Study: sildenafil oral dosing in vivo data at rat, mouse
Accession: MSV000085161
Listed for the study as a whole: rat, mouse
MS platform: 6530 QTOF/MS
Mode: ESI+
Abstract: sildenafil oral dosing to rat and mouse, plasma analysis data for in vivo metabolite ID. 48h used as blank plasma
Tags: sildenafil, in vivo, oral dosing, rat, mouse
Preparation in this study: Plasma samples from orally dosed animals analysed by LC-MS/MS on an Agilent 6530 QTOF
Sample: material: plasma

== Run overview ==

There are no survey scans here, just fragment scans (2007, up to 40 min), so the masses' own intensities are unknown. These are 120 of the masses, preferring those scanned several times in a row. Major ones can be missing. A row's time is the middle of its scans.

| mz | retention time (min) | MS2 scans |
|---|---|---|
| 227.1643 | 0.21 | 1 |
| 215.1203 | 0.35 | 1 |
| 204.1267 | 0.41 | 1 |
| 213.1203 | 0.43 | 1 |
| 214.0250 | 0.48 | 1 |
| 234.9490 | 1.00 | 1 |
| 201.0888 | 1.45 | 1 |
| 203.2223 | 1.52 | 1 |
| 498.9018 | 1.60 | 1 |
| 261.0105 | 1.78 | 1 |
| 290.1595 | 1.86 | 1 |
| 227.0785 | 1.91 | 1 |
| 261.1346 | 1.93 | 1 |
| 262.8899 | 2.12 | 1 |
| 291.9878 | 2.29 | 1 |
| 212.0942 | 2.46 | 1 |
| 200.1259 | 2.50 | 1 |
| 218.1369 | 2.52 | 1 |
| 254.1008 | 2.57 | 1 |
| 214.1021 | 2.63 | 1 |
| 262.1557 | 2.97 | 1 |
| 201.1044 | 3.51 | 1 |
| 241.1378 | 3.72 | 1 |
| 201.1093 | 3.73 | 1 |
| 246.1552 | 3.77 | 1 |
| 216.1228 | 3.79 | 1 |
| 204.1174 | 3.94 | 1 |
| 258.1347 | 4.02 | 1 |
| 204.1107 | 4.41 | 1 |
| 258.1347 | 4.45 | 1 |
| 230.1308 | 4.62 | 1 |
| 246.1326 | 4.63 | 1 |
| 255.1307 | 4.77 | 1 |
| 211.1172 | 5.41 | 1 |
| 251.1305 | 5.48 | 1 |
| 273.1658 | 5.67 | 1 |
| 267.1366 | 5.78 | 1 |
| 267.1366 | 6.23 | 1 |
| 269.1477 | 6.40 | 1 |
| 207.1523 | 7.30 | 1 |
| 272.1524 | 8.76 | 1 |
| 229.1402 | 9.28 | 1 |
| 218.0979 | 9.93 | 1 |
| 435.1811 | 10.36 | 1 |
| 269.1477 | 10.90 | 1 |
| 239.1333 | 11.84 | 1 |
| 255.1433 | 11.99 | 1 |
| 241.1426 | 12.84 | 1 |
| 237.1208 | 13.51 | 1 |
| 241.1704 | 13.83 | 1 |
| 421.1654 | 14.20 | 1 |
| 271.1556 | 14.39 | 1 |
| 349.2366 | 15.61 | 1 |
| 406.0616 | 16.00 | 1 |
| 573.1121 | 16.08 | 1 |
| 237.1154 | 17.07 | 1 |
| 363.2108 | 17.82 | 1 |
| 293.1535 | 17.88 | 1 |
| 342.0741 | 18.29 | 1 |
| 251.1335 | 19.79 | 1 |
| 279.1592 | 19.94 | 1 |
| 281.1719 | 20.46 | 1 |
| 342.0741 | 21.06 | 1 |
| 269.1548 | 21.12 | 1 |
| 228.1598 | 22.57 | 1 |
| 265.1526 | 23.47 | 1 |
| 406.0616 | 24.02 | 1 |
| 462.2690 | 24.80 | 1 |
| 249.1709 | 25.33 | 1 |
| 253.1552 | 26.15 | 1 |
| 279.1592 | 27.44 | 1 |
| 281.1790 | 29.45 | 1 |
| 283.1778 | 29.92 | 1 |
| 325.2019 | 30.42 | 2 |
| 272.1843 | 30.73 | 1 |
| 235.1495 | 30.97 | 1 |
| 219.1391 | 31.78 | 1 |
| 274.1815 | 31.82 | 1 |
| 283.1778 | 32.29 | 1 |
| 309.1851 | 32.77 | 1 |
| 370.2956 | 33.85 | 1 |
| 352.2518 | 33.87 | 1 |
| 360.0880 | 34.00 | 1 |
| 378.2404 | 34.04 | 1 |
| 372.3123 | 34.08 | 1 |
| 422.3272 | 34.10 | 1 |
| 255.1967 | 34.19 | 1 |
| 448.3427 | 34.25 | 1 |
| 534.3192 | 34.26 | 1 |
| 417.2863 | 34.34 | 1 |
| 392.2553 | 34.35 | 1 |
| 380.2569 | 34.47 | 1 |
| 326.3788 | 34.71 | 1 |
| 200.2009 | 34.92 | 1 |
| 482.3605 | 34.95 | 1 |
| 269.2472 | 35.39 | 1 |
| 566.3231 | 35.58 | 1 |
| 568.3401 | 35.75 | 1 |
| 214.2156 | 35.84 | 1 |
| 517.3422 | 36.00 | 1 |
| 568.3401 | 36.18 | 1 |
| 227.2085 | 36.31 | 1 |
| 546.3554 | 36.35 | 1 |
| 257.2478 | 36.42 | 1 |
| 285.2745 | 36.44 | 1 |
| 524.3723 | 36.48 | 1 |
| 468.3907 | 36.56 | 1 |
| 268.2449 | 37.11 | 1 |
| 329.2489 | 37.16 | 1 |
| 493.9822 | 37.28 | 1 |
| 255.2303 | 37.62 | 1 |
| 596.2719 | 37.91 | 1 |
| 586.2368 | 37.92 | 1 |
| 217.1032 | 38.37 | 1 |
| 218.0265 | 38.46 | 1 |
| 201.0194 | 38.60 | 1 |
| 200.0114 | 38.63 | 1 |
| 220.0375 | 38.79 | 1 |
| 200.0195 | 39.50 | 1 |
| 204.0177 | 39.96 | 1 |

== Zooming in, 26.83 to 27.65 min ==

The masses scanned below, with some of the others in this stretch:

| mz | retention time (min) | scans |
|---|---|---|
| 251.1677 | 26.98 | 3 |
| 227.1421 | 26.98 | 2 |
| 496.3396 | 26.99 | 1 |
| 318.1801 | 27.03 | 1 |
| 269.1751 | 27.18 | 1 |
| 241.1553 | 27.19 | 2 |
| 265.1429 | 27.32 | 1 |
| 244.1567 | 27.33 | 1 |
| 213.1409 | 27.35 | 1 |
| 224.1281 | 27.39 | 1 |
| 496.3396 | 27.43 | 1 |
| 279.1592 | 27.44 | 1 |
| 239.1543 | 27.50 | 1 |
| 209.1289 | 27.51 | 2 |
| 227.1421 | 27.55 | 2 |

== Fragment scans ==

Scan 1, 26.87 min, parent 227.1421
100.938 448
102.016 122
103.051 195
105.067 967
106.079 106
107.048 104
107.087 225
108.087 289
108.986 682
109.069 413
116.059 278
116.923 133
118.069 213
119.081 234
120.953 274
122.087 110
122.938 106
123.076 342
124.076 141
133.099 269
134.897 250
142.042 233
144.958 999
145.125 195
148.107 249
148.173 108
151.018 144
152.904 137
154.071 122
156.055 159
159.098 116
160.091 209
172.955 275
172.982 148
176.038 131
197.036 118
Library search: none. No formula scored well.

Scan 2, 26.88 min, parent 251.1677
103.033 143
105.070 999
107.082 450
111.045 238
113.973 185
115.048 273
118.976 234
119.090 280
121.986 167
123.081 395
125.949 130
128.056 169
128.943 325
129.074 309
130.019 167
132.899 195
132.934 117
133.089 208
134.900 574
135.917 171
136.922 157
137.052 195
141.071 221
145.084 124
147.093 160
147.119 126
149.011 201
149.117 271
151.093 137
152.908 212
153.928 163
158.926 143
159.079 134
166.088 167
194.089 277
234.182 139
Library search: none. No formula scored well. Small ions: 149.117 C7H17O3+.

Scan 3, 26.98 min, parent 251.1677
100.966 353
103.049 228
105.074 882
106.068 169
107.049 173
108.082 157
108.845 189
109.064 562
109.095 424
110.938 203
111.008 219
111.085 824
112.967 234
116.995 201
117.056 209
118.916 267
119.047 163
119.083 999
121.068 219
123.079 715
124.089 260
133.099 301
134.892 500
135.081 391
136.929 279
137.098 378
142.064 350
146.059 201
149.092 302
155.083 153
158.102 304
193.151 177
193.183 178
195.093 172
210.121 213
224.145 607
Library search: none. No formula scored well.

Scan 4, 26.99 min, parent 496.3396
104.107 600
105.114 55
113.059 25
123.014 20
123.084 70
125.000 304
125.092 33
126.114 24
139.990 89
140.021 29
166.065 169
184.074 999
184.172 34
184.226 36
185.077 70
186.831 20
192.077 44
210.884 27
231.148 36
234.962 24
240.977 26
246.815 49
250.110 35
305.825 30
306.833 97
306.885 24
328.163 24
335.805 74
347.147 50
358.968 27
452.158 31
LPC 16:0, C24H50NO7P, [M+H]+; lysophosphatidylcholine by its class-specific fragments.
Assigned peaks: m/z 104.107 C5H14NO+ | m/z 125.000 C2H6O4P+ | m/z 166.065 C12H8N+ | m/z 184.074 C5H15NO4P+

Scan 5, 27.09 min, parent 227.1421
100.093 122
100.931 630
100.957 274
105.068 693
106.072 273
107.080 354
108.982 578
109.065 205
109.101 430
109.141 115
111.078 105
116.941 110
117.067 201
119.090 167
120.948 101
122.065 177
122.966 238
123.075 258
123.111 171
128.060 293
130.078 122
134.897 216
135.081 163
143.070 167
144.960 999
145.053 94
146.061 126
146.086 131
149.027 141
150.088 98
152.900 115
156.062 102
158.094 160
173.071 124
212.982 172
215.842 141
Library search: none. No formula scored well. Small ions: 135.081 C9H11O+, 109.101 C8H13+.

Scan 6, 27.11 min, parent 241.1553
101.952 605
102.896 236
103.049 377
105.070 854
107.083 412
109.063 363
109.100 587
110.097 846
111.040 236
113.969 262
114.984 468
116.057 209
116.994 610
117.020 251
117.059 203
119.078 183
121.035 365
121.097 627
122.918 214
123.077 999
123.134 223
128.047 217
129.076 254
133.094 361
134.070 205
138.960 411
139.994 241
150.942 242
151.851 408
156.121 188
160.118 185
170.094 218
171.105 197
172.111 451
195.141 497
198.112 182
Ion formula probably C12H21N2O3+. A better scan would help confirm this. Some main peaks are unassigned, so the spectrum may be mixed.

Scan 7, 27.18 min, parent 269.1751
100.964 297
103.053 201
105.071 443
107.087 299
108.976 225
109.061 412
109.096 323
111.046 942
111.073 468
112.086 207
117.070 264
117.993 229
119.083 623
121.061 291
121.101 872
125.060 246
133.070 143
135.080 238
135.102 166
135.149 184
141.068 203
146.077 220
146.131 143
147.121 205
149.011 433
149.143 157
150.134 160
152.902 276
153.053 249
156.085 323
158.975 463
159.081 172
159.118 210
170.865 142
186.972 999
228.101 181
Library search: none. No formula scored well. Small ions: 135.102 C6H15O3+, 121.101 C9H13+.

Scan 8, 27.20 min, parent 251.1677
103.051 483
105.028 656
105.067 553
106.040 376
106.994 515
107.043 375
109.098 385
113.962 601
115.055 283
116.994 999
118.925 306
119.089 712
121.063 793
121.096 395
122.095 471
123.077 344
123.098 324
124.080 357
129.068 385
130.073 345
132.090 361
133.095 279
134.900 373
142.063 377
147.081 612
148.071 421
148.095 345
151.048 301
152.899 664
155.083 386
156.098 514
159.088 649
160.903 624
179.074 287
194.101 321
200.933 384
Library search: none. No formula scored well.

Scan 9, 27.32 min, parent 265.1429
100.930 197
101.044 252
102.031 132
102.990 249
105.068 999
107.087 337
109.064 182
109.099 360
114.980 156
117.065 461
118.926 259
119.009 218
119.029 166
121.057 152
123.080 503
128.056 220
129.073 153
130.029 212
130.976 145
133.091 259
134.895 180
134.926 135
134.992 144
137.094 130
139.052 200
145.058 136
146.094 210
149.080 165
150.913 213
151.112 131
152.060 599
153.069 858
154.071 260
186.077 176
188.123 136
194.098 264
Ion formula probably C15H21O4+. Some main peaks are unassigned, so the spectrum may be mixed.

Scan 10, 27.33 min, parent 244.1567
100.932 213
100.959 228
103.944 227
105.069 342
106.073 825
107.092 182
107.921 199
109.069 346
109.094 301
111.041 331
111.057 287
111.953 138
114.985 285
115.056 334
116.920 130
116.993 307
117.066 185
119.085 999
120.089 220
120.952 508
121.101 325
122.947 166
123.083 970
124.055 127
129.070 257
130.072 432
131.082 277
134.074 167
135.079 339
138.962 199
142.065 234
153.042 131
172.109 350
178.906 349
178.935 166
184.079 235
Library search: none. No formula scored well. Small ions: 121.101 C9H13+.

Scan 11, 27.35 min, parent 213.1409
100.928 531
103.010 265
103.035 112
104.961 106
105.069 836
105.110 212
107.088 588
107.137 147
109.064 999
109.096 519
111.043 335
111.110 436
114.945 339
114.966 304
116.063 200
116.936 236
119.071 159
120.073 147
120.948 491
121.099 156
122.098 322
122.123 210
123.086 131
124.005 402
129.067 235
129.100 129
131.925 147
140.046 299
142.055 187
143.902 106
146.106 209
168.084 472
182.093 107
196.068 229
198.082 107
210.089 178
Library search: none. No formula scored well. Losses from the precursor: C2H7N to 168.084.

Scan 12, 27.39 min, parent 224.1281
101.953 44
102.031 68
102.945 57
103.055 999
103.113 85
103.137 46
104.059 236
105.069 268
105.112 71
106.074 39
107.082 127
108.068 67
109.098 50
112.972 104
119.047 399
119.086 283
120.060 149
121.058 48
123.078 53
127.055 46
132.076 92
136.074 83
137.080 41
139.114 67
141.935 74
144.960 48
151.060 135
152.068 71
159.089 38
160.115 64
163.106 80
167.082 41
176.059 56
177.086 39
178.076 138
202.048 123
The ion is C12H18NO3+.
Assigned peaks: m/z 103.055 C8H7+ | m/z 105.069 C8H9+ | m/z 119.086 C9H11+ | m/z 127.055 C10H7+

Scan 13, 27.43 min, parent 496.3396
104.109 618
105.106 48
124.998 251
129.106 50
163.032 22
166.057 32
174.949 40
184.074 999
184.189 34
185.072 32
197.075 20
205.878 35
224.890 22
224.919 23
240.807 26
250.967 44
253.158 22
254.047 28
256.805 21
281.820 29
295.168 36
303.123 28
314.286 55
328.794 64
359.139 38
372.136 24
Lipid: LPC 16:0 (C24H50NO7P, [M+H]+). Branching and the place of the chain on the backbone are not determined.
Assigned peaks: m/z 184.074 C5H15NO4P+ | m/z 314.286 C22H36N+

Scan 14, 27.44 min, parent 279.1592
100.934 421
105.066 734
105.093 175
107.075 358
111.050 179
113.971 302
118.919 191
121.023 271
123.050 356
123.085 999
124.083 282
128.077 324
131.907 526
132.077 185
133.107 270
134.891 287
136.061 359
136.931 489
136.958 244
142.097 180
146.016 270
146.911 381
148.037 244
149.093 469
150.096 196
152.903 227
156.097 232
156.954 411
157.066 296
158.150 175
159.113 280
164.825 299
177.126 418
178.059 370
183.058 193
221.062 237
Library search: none. No formula scored well. Small ions: 142.097 C6H12N3O+, 105.066 C3H9N2O2+.

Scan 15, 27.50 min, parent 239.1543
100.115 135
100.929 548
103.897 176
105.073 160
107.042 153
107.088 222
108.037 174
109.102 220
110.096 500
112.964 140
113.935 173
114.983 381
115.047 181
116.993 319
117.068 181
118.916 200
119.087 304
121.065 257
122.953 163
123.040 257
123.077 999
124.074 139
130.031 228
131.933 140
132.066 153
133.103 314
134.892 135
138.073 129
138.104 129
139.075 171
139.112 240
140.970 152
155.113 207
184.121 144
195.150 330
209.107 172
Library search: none. No formula scored well. Small ions: 109.102 C8H13+.

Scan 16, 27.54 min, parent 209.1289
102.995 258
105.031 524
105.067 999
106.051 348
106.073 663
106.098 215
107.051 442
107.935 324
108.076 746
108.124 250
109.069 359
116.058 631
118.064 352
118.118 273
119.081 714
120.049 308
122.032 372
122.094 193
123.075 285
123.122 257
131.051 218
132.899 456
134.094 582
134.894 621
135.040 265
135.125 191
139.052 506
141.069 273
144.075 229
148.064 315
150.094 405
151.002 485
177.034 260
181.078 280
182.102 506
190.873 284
Ion formula probably C11H17N2O2+. Some main peaks are unassigned, so the spectrum may be mixed.

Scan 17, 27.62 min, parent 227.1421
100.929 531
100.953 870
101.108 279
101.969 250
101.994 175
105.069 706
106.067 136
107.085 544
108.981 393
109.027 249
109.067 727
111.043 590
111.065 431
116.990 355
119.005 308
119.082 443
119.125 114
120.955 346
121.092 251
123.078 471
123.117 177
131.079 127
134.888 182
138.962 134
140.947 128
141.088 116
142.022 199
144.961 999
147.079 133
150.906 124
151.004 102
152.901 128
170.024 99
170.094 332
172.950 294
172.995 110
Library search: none. No formula scored well. Small ions: 123.117 C9H15+, 107.085 C8H11+.

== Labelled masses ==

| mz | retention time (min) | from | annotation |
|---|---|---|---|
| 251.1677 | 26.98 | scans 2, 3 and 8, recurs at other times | not assigned (perhaps background, or a peak's tail) |
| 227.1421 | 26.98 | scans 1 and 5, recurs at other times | not assigned (perhaps background, or a peak's tail) |
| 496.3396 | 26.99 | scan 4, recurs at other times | LPC 16:0, C24H50NO7P [M+H]+ (perhaps background, or a peak's tail) |
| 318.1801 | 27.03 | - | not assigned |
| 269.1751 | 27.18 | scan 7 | not assigned |
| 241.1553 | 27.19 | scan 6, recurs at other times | tentatively C12H21N2O3+ (the spectrum may be mixed) (perhaps background, or a peak's tail) |
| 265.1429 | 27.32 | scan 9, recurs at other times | tentatively C15H21O4+ (the spectrum may be mixed) (perhaps background, or a peak's tail) |
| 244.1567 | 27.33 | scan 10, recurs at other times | not assigned (perhaps background, or a peak's tail) |
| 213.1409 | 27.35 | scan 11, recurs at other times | not assigned (perhaps background, or a peak's tail) |
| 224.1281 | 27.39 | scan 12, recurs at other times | C12H18NO3+ (perhaps background, or a peak's tail) |
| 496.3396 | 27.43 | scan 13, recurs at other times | LPC 16:0, C24H50NO7P [M+H]+ (perhaps background, or a peak's tail) |
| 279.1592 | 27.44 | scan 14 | not assigned |
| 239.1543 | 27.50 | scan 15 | not assigned |
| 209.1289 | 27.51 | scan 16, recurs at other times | tentatively C11H17N2O2+ (the spectrum may be mixed) (perhaps background, or a peak's tail) |
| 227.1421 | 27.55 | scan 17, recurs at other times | not assigned (perhaps background, or a peak's tail) |